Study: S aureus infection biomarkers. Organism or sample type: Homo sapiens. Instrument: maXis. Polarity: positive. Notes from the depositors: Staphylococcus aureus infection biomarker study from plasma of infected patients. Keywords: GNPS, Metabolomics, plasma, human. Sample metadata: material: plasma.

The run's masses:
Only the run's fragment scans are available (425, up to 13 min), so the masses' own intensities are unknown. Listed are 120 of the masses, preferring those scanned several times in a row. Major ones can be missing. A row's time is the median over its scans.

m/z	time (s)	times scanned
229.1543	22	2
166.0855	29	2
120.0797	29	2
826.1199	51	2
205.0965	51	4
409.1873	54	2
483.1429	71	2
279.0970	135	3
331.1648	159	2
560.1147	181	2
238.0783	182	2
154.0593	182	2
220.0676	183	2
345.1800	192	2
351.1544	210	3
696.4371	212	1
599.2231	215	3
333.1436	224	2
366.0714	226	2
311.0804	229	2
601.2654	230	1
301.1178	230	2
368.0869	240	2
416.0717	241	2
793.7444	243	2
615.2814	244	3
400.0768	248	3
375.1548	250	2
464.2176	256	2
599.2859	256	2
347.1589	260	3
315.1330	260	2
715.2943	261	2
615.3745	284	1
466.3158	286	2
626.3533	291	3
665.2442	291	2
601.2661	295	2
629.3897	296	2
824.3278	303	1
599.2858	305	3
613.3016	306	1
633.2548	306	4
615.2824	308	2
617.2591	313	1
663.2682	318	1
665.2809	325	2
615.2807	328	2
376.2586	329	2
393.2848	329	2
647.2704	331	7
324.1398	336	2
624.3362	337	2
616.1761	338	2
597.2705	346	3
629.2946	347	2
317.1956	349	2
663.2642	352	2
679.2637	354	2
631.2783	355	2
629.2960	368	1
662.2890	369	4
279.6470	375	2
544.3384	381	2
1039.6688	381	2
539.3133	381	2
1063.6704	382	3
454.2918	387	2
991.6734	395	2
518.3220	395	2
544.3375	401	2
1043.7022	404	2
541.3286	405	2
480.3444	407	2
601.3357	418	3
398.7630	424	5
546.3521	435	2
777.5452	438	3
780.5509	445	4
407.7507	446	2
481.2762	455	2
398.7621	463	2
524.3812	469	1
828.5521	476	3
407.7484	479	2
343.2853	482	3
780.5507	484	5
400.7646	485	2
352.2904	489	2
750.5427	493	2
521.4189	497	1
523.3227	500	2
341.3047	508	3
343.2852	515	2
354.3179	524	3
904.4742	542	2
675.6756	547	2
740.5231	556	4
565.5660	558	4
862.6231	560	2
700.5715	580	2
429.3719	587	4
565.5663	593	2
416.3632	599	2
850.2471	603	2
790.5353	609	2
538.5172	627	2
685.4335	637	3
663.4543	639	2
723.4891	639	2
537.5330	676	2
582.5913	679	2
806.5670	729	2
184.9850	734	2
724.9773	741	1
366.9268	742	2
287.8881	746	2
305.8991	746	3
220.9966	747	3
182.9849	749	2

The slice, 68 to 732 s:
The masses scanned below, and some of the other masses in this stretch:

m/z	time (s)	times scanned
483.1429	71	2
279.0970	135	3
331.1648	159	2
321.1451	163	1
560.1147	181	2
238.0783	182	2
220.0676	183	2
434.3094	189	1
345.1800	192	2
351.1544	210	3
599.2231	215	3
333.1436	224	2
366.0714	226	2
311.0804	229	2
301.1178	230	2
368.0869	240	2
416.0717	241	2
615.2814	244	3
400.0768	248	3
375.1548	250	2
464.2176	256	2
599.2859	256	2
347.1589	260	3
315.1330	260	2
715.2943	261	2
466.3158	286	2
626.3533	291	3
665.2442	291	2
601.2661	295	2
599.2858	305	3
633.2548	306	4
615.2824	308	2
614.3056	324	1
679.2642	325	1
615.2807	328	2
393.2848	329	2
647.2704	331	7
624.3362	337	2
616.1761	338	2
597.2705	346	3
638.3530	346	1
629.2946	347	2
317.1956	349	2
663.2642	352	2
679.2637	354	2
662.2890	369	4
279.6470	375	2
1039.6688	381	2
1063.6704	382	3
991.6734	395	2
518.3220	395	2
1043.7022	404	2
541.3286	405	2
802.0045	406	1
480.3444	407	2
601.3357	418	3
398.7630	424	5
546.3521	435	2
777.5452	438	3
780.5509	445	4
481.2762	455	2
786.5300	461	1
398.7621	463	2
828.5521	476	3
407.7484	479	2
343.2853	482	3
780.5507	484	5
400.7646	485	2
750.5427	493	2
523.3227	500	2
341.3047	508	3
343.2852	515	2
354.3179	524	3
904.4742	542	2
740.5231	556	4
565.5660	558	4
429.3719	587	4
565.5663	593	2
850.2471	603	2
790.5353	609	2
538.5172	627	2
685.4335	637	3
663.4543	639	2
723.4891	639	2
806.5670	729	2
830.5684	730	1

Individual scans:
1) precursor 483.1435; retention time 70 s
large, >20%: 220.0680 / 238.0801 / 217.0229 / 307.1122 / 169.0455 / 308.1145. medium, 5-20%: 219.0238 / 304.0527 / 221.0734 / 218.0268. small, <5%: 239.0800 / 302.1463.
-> [M+H]+ of C19H20F2N6O7; a weak lead is O=C(O)C1OC(OC(Cn2cncn2)(Cn2cncn2)c2ccc(F)cc2F)C(O)C(O)C1O or something close to it.
Peak assignments:
239.0800: C14H11N2O2+
304.0527: C14H8F2N3O3+

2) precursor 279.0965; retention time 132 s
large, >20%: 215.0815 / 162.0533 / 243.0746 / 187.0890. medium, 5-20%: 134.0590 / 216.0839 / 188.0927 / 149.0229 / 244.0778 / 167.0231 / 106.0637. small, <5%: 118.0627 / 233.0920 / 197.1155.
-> C13H15N2O5+; most likely C13H14N2O5 as [M+H]+. No structure assigned.
Peak assignments:
106.0637: C7H8N+
134.0590: C8H8NO+
149.0229: C8H5O3+
162.0533: C9H8NO2+
215.0815: C12H11N2O2+
233.0920: C12H13N2O3+
243.0746: C13H11N2O3+

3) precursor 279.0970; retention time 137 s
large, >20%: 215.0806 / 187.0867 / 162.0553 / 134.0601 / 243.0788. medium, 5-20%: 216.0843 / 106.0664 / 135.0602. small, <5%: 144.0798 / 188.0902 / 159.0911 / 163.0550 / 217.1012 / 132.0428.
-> C13H15N2O5+; most likely C13H14N2O5 as [M+H]+. No structure assigned.
Peak assignments:
134.0601: C8H8NO+
144.0798: C10H10N+
162.0553: C9H8NO2+
187.0867: C11H11N2O+
215.0806: C12H11N2O2+

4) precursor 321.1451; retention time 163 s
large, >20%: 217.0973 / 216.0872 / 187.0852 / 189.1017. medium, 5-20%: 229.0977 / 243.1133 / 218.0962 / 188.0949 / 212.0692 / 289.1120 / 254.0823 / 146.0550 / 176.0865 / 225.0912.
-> C16H21N2O5+; most likely C16H20N2O5 as [M+H]+. No structure assigned.
Peak assignments:
187.0852: C11H11N2O+
188.0949: C11H12N2O+•
189.1017: C11H13N2O+
212.0692: C13H10NO2+
216.0872: C9H14NO5+
217.0973: C12H13N2O2+
225.0912: C15H13O2+
229.0977: C13H13N2O2+
243.1133: C14H15N2O2+

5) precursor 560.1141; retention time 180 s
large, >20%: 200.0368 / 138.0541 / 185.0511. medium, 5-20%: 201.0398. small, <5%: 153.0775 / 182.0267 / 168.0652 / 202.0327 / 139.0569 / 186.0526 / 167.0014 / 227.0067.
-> Tentative composition C22H24F2N3O10S+.
Peak assignments:
138.0541: C7H8NO2+

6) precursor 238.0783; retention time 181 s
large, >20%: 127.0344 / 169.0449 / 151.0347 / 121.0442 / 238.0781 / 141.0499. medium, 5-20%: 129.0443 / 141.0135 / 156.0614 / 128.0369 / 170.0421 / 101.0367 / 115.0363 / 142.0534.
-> The ion is C11H10F2N3O+. Likely class: Benzene and substituted derivatives.
Peak assignments:
121.0442: C8H6F+
127.0344: C7H5F2+
141.0499: C8H7F2+
151.0347: C9H5F2+
156.0614: C8H8F2N+
169.0449: C9H7F2O+
238.0781: precursor

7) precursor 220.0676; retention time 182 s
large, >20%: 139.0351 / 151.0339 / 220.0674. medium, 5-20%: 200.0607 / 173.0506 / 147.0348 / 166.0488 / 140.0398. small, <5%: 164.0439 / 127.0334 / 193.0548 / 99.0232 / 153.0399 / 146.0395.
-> The ion is C11H8F2N3+.
Peak assignments:
139.0351: C8H5F2+
147.0348: C8H4FN2+
151.0339: C9H5F2+
173.0506: C10H6FN2+
200.0607: C11H7FN3+
220.0674: precursor

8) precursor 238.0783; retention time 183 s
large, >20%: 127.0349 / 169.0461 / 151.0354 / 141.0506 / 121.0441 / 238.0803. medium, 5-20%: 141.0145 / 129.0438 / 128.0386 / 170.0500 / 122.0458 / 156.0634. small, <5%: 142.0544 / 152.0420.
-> The ion is C11H10F2N3O+.
Peak assignments:
121.0441: C8H6F+
127.0349: C7H5F2+
129.0438: C8H5N2+
141.0145: C7H3F2O+
141.0506: C8H7F2+
151.0354: C9H5F2+
169.0461: C9H7F2O+
238.0803: precursor

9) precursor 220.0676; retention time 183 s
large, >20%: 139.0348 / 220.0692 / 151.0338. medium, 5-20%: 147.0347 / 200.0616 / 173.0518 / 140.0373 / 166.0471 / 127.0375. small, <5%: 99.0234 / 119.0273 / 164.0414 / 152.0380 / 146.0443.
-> The ion is C11H8F2N3+.
Peak assignments:
139.0348: C8H5F2+
147.0347: C8H4FN2+
151.0338: C9H5F2+
200.0616: C11H7FN3+
220.0692: precursor

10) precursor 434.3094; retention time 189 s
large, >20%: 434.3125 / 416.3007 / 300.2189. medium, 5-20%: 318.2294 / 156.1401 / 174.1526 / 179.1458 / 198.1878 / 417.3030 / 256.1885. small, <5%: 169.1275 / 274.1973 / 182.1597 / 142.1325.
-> Tentative composition C22H44NO7+. A better scan would help confirm this.

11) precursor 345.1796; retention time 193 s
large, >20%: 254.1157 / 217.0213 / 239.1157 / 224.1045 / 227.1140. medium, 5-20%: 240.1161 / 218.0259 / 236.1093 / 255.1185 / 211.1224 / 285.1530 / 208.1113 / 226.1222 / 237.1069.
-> The ion is C19H25N2O4+. A better scan would help confirm this.
Peak assignments:
208.1113: C15H14N+
211.1224: C14H15N2+
224.1045: C12H16O4+•
226.1222: C15H16NO+
227.1140: C11H17NO4+•
239.1157: C15H15N2O+
254.1157: C16H16NO2+

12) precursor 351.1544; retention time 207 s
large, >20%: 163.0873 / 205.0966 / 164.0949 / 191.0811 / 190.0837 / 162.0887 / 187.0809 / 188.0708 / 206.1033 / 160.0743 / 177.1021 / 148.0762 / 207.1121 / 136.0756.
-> Tentative composition C17H23N2O6+. Another ion of the same compound would help confirm this.
Peak assignments:
136.0756: C8H10NO+
160.0743: C10H10NO+
177.1021: C10H13N2O+
188.0708: C11H10NO2+
191.0811: C10H11N2O2+
205.0966: C11H13N2O2+
206.1033: C11H14N2O2+•
207.1121: C11H15N2O2+

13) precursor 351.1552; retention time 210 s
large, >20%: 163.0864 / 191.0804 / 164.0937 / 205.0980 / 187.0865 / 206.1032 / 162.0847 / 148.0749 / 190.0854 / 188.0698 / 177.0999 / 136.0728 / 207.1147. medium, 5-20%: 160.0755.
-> Mass differences fit C6H10O4 to 205.0980, C8H13NO5 to 148.0749.

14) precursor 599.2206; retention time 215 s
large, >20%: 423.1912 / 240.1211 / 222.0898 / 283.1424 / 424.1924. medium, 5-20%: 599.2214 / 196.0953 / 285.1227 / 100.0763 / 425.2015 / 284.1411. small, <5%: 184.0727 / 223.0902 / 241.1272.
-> C30H35N2O11+; most likely C30H34N2O11 as [M+H]+. No structure assigned.
Ranked candidates for C30H34N2O11 [M+H]+:
COc1cc(OC2OC(C(=O)O)C(O)C(O)C2O)ccc1OCCNCC(O)COc1cccc2[nH]c3ccccc3c12 (in silico) (0.05)
COc1ccc(OC2OC(C(=O)O)C(O)C(O)C2O)cc1OCCNCC(O)COc1cccc2[nH]c3ccccc3c12 (in silico) (0.03)
COc1ccc(O)cc1OCCNCC(COc1cccc2[nH]c3ccccc3c12)OC1OC(C(=O)O)C(O)C(O)C1O (in silico) (0.03)
none of these (0.89)
Peak assignments:
100.0763: C5H10NO+
196.0953: C10H14NO3+
222.0898: C15H12NO+
240.1211: C12H18NO4+
283.1424: C17H19N2O2+
284.1411: C21H18N+
285.1227: C16H17N2O3+
423.1912: C24H27N2O5+
599.2214: precursor

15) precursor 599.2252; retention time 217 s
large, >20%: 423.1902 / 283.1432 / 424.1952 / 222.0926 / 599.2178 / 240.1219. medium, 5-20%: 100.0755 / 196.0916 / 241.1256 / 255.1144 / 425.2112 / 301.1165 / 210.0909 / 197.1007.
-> C30H35N2O11+; most likely C30H34N2O11 as [M+H]+. No structure assigned.
Ranked candidates for C30H34N2O11 [M+H]+:
COc1cc(OC2OC(C(=O)O)C(O)C(O)C2O)ccc1OCCNCC(O)COc1cccc2[nH]c3ccccc3c12 (in silico) (0.05)
COc1ccc(OC2OC(C(=O)O)C(O)C(O)C2O)cc1OCCNCC(O)COc1cccc2[nH]c3ccccc3c12 (in silico) (0.03)
COc1ccc(O)cc1OCCNCC(COc1cccc2[nH]c3ccccc3c12)OC1OC(C(=O)O)C(O)C(O)C1O (in silico) (0.03)
none of these (0.89)
Peak assignments:
100.0755: C5H10NO+
197.1007: C7H17O6+
210.0909: C14H12NO+
240.1219: C12H18NO4+
255.1144: C20H15+
283.1432: C17H19N2O2+
301.1165: C16H17N2O4+
423.1902: C24H27N2O5+
599.2178: precursor

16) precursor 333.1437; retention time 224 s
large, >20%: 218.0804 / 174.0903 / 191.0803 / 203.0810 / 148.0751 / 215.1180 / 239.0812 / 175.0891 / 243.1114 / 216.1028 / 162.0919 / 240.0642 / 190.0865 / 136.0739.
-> Probably not a sample metabolite as such: calcium adduct ion, CaC11H25N4O5+.

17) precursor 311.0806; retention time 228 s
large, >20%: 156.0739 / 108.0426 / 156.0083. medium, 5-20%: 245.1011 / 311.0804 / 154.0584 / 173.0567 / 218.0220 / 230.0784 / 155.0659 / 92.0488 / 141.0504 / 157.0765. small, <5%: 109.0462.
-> [M+H]+ of C12H14N4O4S, probably Sulfadimethoxine, COc1cc(NS(=O)(=O)c2ccc(N)cc2)nc(OC)n1.

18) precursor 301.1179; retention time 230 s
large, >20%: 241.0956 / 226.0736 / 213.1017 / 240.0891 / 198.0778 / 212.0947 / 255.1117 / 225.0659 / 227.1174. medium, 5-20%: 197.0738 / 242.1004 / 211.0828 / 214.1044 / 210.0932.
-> The ion is C16H17N2O4+.
Peak assignments:
198.0778: C12H10N2O+•
211.0828: C10H13NO4+•
212.0947: C13H12N2O+•
213.1017: C13H13N2O+
225.0659: C13H9N2O2+
226.0736: C13H10N2O2+•
227.1174: C14H15N2O+
240.0891: C14H12N2O2+•
241.0956: C14H13N2O2+
255.1117: C15H15N2O2+

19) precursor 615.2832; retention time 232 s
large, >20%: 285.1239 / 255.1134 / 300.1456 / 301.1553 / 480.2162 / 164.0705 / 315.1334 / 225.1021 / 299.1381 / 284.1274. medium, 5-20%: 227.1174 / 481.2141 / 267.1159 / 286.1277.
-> C34H39N4O7+; most likely C34H38N4O7 as [M+H]+. No structure assigned. A better scan would help confirm this.
Peak assignments:
164.0705: C9H10NO2+
225.1021: C14H13N2O+
227.1174: C14H15N2O+
255.1134: C15H15N2O2+
284.1274: C17H18NO3+
285.1239: C16H17N2O3+
299.1381: C17H19N2O3+
300.1456: C17H20N2O3+•
301.1553: C17H21N2O3+
315.1334: C17H19N2O4+
480.2162: C31H30NO4+
481.2141: C33H27N3O+•

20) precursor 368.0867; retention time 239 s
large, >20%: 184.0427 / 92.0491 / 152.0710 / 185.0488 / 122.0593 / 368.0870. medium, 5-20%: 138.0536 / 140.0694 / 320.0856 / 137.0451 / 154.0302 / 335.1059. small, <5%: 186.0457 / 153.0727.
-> Neutral formula C16H15F2N3O3S ([M+H]+); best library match Pantoprazole sulfide, SMILES COc1ccnc(CSc2nc3cc(OC(F)F)ccc3[nH]2)c1OC. Isomers are not excluded.
Peak assignments:
92.0491: C6H6N+
122.0593: C7H8NO+
138.0536: C7H8NO2+ (piece *c1nccc(OC)c1OC)
368.0870: precursor

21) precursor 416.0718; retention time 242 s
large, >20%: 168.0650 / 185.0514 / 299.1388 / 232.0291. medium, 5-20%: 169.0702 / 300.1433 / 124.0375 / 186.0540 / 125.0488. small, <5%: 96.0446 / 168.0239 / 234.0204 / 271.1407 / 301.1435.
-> [M+H]+ of C16H15F2N3O6S, probably COc1cc[n+]([O-])c(CS(=O)(=O)c2nc3ccc(OC(F)F)cc3[nH]2)c1OC. Likely class: Benzimidazoles.
Ranked candidates for C16H15F2N3O6S [M+H]+:
COc1cc[n+]([O-])c(CS(=O)(=O)c2nc3ccc(OC(F)F)cc3[nH]2)c1OC (0.72)
none of these (0.28)

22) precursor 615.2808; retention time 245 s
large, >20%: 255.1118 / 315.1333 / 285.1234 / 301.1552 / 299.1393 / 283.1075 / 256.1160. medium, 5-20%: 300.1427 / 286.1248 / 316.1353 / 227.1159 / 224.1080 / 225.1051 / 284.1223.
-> C34H39N4O7+; most likely C34H38N4O7 as [M+H]+. No structure assigned.
Peak assignments:
227.1159: C14H15N2O+
255.1118: C15H15N2O2+
283.1075: C16H15N2O3+
284.1223: C12H18N3O5+
285.1234: C16H17N2O3+
299.1393: C17H19N2O3+
300.1427: C14H22NO6+
301.1552: C17H21N2O3+
315.1333: C17H19N2O4+

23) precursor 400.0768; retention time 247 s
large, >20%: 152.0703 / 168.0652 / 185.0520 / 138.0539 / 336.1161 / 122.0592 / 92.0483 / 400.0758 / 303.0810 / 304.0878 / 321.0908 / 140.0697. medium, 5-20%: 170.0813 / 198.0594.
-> [M+H]+ of C16H15F2N3O5S, probably COc1ccnc(CS(=O)(=O)c2nc3ccc(OC(F)F)cc3[nH]2)c1OC.
Ranked candidates for C16H15F2N3O5S [M+H]+:
COc1ccnc(CS(=O)(=O)c2nc3ccc(OC(F)F)cc3[nH]2)c1OC (0.80)
none of these (0.20)
Peak assignments:
92.0483: C6H6N+
122.0592: C7H8NO+
138.0539: C7H8NO2+ (piece *c1nccc(OC)c1OC)
140.0697: C7H10NO2+ (piece *c1nccc(OC)c1OC)
185.0520: C8H7F2N2O+ (piece *c1nc2ccc(OC(F)F)cc2[nH]1)
304.0878: C15H12F2N3O2+
336.1161: C16H16F2N3O3+
400.0758: precursor

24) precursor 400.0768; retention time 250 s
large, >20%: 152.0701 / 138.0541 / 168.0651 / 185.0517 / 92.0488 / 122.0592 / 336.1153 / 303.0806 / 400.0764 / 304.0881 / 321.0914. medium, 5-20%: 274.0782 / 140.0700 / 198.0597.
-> [M+H]+ of C16H15F2N3O5S, probably COc1ccnc(CS(=O)(=O)c2nc3ccc(OC(F)F)cc3[nH]2)c1OC.
Ranked candidates for C16H15F2N3O5S [M+H]+:
COc1ccnc(CS(=O)(=O)c2nc3ccc(OC(F)F)cc3[nH]2)c1OC (0.80)
none of these (0.20)
Peak assignments:
92.0488: C6H6N+
122.0592: C7H8NO+
138.0541: C7H8NO2+ (piece *c1nccc(OC)c1OC)
140.0700: C7H10NO2+ (piece *c1nccc(OC)c1OC)
185.0517: C8H7F2N2O+ (piece *c1nc2ccc(OC(F)F)cc2[nH]1)
304.0881: C15H12F2N3O2+
336.1153: C16H16F2N3O3+
400.0764: precursor

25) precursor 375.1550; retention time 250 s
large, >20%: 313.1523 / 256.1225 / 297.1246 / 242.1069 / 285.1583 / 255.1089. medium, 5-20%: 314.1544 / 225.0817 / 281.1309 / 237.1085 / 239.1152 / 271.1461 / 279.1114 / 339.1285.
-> Tentative composition C19H23N2O6+. A better scan would help confirm this.
Peak assignments:
237.1085: C8H17N2O6+
239.1152: C12H17NO4+•
255.1089: C12H17NO5+•
279.1114: C17H15N2O2+
285.1583: C17H21N2O2+
313.1523: C18H21N2O3+

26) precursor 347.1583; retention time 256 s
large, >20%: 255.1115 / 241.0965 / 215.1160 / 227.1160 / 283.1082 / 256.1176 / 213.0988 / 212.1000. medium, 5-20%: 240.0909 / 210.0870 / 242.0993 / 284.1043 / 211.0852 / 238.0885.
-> Tentative composition C18H23N2O5+.
Peak assignments:
210.0870: C11H14O4+•
211.0852: C13H11N2O+
213.0988: C10H15NO4+•
215.1160: C13H15N2O+
227.1160: C14H15N2O+
241.0965: C14H13N2O2+
255.1115: C15H15N2O2+
283.1082: C16H15N2O3+
284.1043: C17H16O4+•

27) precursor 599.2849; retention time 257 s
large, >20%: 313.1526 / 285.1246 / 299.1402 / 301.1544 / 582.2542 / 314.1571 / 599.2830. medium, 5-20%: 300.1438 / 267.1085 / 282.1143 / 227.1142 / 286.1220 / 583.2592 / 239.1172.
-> C34H39N4O6+; most likely C34H38N4O6 as [M+H]+. No structure assigned.
Peak assignments:
239.1172: C15H15N2O+
267.1085: C11H15N4O4+
282.1143: C20H14N2+•
286.1220: C20H16NO+
300.1438: C14H22NO6+
301.1544: C17H21N2O3+
313.1526: C18H21N2O3+
582.2542: C34H36N3O6+
599.2830: precursor

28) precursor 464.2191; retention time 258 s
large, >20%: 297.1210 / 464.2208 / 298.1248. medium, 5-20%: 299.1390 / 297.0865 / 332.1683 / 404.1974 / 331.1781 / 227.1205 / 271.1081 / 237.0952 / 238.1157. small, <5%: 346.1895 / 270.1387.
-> C26H30N3O5+; most likely C26H29N3O5 as [M+H]+. No structure assigned.
Peak assignments:
271.1081: C15H15N2O3+
297.0865: C16H13N2O4+
297.1210: C17H17N2O3+
299.1390: C17H19N2O3+
331.1781: C22H23N2O+
346.1895: C22H24N3O+
404.1974: C24H26N3O3+
464.2208: precursor

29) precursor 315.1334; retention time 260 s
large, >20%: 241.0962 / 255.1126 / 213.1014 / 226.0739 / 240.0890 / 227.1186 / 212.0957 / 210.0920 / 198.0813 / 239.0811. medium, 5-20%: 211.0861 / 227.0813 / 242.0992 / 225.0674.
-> C17H19N2O4+; most likely C17H18N2O4 as [M+H]+. No structure assigned.
Peak assignments:
211.0861: C13H11N2O+
213.1014: C13H13N2O+
226.0739: C13H10N2O2+•
227.0813: C13H11N2O2+
239.0811: C14H11N2O2+
240.0890: C14H12N2O2+•
241.0962: C14H13N2O2+
255.1126: C15H15N2O2+

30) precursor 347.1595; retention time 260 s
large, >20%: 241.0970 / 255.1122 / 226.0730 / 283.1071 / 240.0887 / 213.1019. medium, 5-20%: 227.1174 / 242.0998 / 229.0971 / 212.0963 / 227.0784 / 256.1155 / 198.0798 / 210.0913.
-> C18H23N2O5+; most likely C18H22N2O5 as [M+H]+. No structure assigned.
Peak assignments:
210.0913: C14H12NO+
213.1019: C13H13N2O+
226.0730: C13H10N2O2+•
227.1174: C14H15N2O+
229.0971: C13H13N2O2+
240.0887: C14H12N2O2+•
241.0970: C14H13N2O2+
255.1122: C15H15N2O2+
283.1071: C16H15N2O3+

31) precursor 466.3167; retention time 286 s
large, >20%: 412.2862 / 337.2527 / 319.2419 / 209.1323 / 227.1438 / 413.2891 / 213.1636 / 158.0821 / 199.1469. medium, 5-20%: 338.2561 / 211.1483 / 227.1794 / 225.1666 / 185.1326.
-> [M+H]+, C26H43NO6, CC(CCC(=O)NCC(=O)O)C1CCC2C3C(O)CC4CC(O)CCC4(C)C3CC(O)C12C, glycocholic acid [level 2].
Peak assignments:
185.1326: C14H17+
199.1469: C15H19+
209.1323: C16H17+
211.1483: C16H19+
213.1636: C16H21+
227.1794: C17H23+
319.2419: C24H31+
337.2527: C24H33O+

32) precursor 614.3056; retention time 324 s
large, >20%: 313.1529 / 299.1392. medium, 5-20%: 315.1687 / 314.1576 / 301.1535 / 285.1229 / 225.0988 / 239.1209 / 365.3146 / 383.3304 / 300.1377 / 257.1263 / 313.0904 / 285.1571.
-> Tentative composition C35H41N4O6+. What was isolated is the M+1 isotope of that ion.

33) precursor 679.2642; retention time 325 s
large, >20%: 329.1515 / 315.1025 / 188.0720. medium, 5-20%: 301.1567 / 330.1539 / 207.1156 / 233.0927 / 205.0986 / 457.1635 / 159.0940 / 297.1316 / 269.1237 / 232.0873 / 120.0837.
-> No annotation.

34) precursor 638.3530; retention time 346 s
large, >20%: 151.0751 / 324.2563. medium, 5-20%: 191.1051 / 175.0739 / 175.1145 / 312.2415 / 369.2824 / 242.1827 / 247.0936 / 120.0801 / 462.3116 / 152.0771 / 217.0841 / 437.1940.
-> The ion is C33H52NO11+.
Peak assignments:
120.0801: C8H10N+
151.0751: C9H11O2+
175.0739: C11H11O2+
191.1051: C12H15O2+
217.0841: C13H13O3+
312.2415: C22H32O+•

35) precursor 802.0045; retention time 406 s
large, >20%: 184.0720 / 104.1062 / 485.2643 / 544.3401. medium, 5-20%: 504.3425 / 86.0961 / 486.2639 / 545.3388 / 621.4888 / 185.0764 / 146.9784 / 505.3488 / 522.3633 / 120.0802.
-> Low-mass fragments fit 120.0802 C8H10N+, 104.1062 C5H14NO+, 86.0961 C5H12N+.

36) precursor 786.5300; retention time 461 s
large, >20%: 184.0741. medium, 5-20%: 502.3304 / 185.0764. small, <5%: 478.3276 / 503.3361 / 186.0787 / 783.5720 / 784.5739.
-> Tentative composition C42H77NO10P+. Likely class: Glycerophospholipids.
Peak assignments:
478.3276: C24H49NO6P+
502.3304: C26H49NO6P+

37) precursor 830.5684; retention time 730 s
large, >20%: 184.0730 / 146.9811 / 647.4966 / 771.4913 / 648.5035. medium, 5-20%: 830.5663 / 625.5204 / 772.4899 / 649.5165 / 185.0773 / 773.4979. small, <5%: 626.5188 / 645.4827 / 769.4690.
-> The ion is C46H82NNaO8P+.
Peak assignments:
146.9811: C2H5NaO4P+
626.5188: C35H74NNaO4P+
648.5035: C37H72NNaO4P+
771.4913: C43H73NaO8P+
772.4899: C42H72NNaO8P+
830.5663: precursor

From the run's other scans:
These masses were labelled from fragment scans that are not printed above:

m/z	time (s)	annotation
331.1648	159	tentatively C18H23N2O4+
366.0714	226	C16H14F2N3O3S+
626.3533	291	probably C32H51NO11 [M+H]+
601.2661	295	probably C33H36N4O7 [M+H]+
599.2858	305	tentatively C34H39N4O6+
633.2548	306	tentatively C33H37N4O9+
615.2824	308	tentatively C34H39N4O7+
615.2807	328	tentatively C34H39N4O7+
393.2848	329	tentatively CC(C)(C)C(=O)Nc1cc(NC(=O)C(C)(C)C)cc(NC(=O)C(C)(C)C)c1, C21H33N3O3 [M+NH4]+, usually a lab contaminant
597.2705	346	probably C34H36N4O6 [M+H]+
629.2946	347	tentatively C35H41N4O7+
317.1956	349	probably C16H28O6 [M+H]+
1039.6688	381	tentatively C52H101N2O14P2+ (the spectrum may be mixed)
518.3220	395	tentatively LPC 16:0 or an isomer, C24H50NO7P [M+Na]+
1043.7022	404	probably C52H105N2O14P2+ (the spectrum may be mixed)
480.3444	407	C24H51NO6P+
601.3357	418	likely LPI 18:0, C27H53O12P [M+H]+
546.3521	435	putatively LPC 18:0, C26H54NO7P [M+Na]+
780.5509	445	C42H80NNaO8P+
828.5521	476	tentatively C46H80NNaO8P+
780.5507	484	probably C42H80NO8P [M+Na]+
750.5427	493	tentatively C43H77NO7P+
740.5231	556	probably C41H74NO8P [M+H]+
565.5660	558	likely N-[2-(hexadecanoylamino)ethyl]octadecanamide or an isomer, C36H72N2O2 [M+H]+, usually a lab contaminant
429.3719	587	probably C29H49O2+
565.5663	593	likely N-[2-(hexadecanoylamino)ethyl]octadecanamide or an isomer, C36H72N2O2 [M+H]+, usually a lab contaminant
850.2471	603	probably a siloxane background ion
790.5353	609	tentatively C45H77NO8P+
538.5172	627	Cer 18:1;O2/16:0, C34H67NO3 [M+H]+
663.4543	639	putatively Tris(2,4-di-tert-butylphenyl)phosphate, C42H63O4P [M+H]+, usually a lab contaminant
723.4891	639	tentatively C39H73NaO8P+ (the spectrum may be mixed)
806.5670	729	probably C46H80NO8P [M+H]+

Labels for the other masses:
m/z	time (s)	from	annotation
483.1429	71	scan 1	tentatively O=C(O)C1OC(OC(Cn2cncn2)(Cn2cncn2)c2ccc(F)cc2F)C(O)C(O)C1O or an isomer, C19H20F2N6O7 [M+H]+
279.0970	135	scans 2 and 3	probably C13H14N2O5 [M+H]+
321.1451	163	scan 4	probably C16H20N2O5 [M+H]+
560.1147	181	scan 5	tentatively C22H24F2N3O10S+
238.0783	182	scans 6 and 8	C11H10F2N3O+
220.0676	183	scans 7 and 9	C11H8F2N3+
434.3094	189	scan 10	tentatively C22H44NO7+
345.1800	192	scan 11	probably C19H25N2O4+
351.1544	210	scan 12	tentatively C17H23N2O6+
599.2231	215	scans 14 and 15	probably C30H34N2O11 [M+H]+
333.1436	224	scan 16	probably a calcium adduct ion
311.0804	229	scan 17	likely Sulfadimethoxine, C12H14N4O4S [M+H]+, often an added standard
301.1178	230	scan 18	C16H17N2O4+
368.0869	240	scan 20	putatively Pantoprazole sulfide, C16H15F2N3O3S [M+H]+
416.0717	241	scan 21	likely COc1cc[n+]([O-])c(CS(=O)(=O)c2nc3ccc(OC(F)F)cc3[nH]2)c1OC, C16H15F2N3O6S [M+H]+
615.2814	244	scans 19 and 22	probably C34H38N4O7 [M+H]+
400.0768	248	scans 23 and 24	likely COc1ccnc(CS(=O)(=O)c2nc3ccc(OC(F)F)cc3[nH]2)c1OC, C16H15F2N3O5S [M+H]+
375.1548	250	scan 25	tentatively C19H23N2O6+
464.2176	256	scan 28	probably C26H29N3O5 [M+H]+
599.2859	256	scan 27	probably C34H38N4O6 [M+H]+
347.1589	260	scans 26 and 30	probably C18H22N2O5 [M+H]+
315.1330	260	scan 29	probably C17H18N2O4 [M+H]+
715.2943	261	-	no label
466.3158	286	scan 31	putatively glycocholic acid, C26H43NO6 [M+H]+
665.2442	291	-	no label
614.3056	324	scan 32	perhaps an isotope peak of C35H41N4O6+
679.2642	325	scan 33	no label
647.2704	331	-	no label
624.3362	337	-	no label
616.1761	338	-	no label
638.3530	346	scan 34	C33H52NO11+
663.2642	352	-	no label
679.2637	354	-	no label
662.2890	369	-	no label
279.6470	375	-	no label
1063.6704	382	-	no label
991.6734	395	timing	probably [2M+H]+ of the molecule that gives 518.3220 (tentatively LPC 16:0 or an isomer)
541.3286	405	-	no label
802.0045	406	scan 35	no label
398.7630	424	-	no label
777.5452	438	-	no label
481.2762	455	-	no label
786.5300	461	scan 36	tentatively C42H77NO10P+
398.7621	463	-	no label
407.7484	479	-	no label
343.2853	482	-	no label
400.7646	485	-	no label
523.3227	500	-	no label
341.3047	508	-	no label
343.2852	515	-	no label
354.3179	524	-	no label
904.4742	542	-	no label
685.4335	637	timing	probably [M+Na]+ of the molecule that gives 663.4543 (putatively Tris(2,4-di-tert-butylphenyl)phosphate), usually a lab contaminant
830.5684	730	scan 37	C46H82NNaO8P+

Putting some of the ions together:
- At 395 s, 2 masses probably come from one molecule, tentatively LPC 16:0 or an isomer (C24H50NO7P): 518.3220 [M+Na]+ and 991.6734 [2M+H]+.
- At 639 s, 2 masses probably come from one molecule, putatively Tris(2,4-di-tert-butylphenyl)phosphate (C42H63O4P), usually a lab contaminant: 663.4543 [M+H]+ and 685.4335 [M+Na]+.